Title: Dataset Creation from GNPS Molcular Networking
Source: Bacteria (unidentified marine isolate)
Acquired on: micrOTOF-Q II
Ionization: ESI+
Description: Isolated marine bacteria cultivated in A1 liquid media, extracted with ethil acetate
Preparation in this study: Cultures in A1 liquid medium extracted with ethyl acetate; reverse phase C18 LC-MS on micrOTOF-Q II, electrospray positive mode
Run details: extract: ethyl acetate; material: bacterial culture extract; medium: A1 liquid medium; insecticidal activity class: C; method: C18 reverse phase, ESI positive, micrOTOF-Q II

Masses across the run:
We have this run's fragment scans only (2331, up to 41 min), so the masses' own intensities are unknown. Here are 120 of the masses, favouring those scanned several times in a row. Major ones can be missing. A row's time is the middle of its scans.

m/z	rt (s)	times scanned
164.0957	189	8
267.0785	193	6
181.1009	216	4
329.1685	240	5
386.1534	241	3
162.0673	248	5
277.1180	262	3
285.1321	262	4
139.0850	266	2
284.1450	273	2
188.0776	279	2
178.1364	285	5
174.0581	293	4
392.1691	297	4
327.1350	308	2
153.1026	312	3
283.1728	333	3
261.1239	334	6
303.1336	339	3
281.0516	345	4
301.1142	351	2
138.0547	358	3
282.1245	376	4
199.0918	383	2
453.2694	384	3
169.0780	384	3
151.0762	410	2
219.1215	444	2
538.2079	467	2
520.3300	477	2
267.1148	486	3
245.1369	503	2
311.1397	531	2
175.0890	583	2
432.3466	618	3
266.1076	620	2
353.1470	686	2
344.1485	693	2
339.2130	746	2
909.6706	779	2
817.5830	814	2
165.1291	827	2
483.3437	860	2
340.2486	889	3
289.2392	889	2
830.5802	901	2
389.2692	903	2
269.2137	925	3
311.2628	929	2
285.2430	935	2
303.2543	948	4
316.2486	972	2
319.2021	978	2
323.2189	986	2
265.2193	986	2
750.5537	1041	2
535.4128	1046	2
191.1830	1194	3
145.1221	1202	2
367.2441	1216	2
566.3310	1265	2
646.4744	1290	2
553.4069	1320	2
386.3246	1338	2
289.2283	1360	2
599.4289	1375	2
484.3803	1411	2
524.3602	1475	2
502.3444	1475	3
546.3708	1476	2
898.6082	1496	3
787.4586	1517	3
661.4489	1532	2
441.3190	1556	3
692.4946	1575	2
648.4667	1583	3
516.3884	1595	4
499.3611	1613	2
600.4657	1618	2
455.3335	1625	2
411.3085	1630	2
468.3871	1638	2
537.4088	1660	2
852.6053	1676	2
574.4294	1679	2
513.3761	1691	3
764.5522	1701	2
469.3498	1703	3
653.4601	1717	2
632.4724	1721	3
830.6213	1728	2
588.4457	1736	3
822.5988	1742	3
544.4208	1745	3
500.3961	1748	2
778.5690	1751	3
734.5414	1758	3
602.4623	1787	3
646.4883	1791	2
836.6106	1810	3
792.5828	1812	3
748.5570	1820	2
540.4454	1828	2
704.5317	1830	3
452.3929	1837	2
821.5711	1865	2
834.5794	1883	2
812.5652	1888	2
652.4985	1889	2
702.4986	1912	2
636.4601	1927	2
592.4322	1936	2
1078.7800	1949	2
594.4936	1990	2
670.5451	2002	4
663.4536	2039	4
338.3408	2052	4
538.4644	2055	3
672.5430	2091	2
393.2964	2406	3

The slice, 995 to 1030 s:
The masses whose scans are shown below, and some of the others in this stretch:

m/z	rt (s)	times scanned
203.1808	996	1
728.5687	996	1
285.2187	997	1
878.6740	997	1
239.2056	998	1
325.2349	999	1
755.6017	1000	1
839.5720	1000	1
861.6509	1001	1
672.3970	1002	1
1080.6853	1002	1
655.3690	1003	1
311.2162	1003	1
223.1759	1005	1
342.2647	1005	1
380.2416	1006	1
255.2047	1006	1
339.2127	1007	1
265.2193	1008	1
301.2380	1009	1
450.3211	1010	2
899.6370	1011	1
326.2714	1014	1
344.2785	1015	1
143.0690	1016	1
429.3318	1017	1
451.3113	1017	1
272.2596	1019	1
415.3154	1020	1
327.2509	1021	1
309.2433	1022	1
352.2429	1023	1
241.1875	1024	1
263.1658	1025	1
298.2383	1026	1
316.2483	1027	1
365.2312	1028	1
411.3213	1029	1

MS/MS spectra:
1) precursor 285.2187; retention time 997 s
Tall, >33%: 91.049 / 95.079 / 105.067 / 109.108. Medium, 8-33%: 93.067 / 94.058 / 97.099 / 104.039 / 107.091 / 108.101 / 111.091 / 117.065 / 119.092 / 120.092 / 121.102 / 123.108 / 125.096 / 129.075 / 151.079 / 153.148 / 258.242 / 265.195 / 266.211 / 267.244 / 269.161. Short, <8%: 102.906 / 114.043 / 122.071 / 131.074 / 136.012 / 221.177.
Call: By mass alone: 121.102 C9H13+, 97.099 C7H13+. No formula scored well. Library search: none.

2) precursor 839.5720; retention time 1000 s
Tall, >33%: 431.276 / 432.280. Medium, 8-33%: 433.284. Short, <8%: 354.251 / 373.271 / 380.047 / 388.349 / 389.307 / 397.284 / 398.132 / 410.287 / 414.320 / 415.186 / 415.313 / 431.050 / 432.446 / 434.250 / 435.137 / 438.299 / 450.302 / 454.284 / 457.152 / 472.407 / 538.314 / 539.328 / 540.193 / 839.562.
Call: Composition C48H80NaO10+; not identified further. (p = 1.00)

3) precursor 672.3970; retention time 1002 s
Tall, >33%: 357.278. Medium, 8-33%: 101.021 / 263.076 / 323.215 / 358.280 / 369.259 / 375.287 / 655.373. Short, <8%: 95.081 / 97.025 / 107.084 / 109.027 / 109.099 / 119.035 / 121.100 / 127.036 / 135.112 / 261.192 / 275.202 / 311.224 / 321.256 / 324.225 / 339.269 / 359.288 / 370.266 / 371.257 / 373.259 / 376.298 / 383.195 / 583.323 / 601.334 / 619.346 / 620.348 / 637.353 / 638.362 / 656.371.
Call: Tentative composition C34H58NO12+. (p = 0.58).
Peak assignments: 655.373 = C34H55O12+ loss of NH3 | 637.353 = C34H53O11+ loss of H2O + NH3 | 619.346 = C34H51O10+ loss of 2 H2O + NH3 | 375.287 = C24H39O3+ | 357.278 = C24H37O2+ | 339.269 = C24H35O+ | 263.076 = C10H15O8+ | 101.021 = C4H5O3+

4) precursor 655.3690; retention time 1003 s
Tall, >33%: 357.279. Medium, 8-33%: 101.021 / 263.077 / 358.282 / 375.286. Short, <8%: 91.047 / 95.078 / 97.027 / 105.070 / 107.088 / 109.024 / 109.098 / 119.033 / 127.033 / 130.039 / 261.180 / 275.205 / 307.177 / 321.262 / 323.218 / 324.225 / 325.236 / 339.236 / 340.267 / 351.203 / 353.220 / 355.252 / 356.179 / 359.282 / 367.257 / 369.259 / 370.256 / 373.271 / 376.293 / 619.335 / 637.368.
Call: Tentative composition C34H55O12+. (p = 0.61).
Peak assignments: 375.286 = C24H39O3+ | 373.271 = C24H37O3+ | 369.259 = C21H37O5+ | 357.279 = C24H37O2+ | 339.236 = C16H35O7+ | 263.077 = C10H15O8+ | 119.033 = C4H7O4+

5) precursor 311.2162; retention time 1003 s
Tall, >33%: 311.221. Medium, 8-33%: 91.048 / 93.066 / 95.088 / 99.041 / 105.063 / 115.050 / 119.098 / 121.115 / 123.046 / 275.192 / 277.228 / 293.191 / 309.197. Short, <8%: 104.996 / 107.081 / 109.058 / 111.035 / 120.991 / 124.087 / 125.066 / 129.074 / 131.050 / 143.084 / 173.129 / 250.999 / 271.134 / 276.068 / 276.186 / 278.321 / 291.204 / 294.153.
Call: Mass differences fit H2S to 277.228, 2 H2O to 275.192. No formula scored well. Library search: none.

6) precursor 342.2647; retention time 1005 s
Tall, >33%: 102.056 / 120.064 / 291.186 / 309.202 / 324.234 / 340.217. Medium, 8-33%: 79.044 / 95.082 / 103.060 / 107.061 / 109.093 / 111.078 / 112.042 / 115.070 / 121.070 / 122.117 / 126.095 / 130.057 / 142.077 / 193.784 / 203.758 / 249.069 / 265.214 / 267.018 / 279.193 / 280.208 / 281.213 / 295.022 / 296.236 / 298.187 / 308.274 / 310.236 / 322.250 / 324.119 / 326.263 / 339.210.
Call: Tentative composition C19H36NO4+. Much of the strong signal is not assigned to this ion.

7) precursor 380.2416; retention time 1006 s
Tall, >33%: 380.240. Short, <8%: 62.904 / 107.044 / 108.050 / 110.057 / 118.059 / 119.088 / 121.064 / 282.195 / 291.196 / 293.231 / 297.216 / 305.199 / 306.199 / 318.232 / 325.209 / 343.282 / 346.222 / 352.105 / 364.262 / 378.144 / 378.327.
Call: Composition C19H35NNaO5+; not identified further. This ion alone may not settle the call.

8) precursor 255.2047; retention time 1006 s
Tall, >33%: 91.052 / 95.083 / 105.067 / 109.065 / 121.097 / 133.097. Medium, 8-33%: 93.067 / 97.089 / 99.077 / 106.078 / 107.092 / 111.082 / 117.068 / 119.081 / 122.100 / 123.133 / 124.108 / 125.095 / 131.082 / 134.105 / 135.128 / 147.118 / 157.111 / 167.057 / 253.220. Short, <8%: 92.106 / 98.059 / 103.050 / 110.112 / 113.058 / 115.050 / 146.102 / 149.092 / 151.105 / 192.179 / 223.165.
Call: No formula scored well. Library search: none.

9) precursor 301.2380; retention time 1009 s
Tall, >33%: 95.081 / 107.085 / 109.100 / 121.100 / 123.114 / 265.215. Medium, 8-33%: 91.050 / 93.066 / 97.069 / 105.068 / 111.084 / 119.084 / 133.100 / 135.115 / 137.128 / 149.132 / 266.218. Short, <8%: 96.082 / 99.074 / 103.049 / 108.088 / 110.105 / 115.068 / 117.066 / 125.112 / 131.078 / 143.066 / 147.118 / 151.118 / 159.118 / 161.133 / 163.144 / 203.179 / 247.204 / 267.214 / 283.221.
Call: Ion C17H33O4+, likely [M+H]+ of C17H32O4; structure open. (p = 0.74).
Peak assignments: 265.215 = C17H29O2+ loss of 2 H2O | 149.132 = C11H17+ | 147.118 = C11H15+ | 135.115 = C10H15+ | 133.100 = C10H13+ | 121.100 = C9H13+ | 119.084 = C9H11+ | 109.100 = C8H13+ | 107.085 = C8H11+ | 105.068 = C8H9+

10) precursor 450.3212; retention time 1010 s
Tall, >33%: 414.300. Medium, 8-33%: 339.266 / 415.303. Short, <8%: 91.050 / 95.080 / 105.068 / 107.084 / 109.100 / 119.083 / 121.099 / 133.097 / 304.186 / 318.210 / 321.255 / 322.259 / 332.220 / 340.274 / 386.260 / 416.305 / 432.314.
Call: Composition C26H44NO5+; not identified further. (p = 1.00).
Peak assignments: 414.300 = C26H40NO3+ loss of 2 H2O | 339.266 = C24H35O+ | 321.255 = C24H33+ | 107.084 = C8H11+ | 105.068 = C8H9+

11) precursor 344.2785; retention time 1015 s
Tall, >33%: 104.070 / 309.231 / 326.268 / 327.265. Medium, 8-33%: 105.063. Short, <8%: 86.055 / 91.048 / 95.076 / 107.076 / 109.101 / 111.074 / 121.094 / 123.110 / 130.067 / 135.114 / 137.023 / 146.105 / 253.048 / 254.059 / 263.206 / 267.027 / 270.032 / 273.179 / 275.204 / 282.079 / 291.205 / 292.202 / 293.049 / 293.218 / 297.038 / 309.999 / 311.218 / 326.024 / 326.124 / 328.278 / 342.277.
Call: Tentative composition C19H38NO4+. (p = 0.73).
Peak assignments: 326.268 = C19H36NO3+ loss of H2O | 109.101 = C8H13+ | 104.070 = C4H10NO2+

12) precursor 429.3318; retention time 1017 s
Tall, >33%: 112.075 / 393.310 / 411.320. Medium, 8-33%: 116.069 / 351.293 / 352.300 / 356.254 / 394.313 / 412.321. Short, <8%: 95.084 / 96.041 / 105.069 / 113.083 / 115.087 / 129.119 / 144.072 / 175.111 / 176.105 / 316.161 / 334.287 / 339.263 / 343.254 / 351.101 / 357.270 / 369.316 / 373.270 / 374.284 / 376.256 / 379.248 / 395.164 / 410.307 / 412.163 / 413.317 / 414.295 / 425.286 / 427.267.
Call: Mass differences fit H2O to 411.320, 2 H2O to 393.310. By mass alone: 116.069 C5H10NO2+. No formula scored well. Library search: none.

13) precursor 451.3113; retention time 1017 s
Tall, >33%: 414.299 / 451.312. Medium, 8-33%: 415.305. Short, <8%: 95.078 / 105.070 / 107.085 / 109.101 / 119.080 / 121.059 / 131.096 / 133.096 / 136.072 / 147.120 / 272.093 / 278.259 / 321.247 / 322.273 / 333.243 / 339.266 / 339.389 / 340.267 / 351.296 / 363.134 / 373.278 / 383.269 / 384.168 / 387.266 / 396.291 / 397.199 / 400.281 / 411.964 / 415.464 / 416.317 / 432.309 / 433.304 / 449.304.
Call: By mass alone: 119.080 C4H11N2O2+. Tentative formulas, best first: C24H43N4O2S+ 0.09. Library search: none.

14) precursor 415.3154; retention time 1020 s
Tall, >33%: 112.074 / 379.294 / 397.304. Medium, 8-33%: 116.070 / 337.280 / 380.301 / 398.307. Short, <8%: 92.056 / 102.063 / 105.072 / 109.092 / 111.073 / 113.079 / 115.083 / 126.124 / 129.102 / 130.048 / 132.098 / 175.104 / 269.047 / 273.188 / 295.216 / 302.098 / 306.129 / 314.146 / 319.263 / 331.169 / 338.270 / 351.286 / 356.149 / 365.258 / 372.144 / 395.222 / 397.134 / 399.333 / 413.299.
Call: Mass differences fit H2O to 397.304, 2 H2O to 379.294. Tentative formulas, best first: C22H43N2O5+ 0.80. The first would be C22H42N2O5 as [M+H]+. Under C22H43N2O5+: peaks explained: 397.304 C22H41N2O4+, 379.294 C22H39N2O3+, 337.280 C20H37N2O2+, 319.263 C21H35O2+, 130.048 C5H8NO3+, 129.102 C6H13N2O+, 116.070 C5H10NO2+, 112.074 C6H10NO+. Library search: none.

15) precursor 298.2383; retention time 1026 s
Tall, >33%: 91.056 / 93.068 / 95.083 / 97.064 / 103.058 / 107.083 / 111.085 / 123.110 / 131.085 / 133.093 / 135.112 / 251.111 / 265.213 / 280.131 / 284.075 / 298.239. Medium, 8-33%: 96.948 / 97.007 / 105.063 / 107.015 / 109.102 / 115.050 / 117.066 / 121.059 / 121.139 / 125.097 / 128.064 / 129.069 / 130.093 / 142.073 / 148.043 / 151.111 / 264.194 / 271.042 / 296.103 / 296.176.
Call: Tentative composition C17H32NO3+. This ion alone may not settle the call. Much of the strong signal is not assigned to this ion.

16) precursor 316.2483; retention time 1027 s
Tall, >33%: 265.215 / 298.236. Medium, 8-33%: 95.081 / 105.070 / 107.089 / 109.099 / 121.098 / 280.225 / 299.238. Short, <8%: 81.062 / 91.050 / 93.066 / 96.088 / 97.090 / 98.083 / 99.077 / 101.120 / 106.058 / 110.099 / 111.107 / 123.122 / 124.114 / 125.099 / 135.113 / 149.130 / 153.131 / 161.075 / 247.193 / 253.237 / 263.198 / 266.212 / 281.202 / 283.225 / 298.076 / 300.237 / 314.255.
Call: Tentative composition C17H34NO4+.

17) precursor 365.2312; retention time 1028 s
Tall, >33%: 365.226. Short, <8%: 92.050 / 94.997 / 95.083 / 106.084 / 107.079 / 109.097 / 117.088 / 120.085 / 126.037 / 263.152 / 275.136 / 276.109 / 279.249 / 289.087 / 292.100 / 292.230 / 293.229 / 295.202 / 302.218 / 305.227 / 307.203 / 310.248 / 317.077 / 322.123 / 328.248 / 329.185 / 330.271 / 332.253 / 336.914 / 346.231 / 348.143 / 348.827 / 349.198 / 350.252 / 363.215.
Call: Tentative composition C19H34NaO5+. This ion alone may not settle the call.

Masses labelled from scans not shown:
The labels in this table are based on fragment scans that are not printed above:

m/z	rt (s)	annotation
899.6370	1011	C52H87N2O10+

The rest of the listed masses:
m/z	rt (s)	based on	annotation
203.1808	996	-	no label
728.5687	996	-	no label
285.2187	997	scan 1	no label
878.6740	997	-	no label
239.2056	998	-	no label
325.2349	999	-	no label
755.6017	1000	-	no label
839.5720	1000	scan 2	C48H80NaO10+
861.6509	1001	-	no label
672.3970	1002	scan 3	tentatively C34H58NO12+
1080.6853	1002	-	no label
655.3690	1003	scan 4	tentatively C34H55O12+
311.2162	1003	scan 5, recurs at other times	no label (perhaps background, or a peak's tail)
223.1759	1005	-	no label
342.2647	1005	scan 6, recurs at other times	tentatively C19H36NO4+ (the spectrum may be mixed) (perhaps background, or a peak's tail)
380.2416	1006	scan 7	probably C19H35NNaO5+
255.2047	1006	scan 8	no label
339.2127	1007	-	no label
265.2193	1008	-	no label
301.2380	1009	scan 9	probably C17H32O4 [M+H]+
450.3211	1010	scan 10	C26H44NO5+
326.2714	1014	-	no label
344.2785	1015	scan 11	tentatively C19H38NO4+
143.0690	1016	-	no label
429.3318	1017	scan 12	no label
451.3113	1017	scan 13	no label
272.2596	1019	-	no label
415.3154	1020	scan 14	no label
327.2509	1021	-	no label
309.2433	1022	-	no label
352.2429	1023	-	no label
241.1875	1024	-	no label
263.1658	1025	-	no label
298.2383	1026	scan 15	tentatively C17H32NO3+ (the spectrum may be mixed)
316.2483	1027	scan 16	tentatively C17H34NO4+
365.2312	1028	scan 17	tentatively C19H34NaO5+
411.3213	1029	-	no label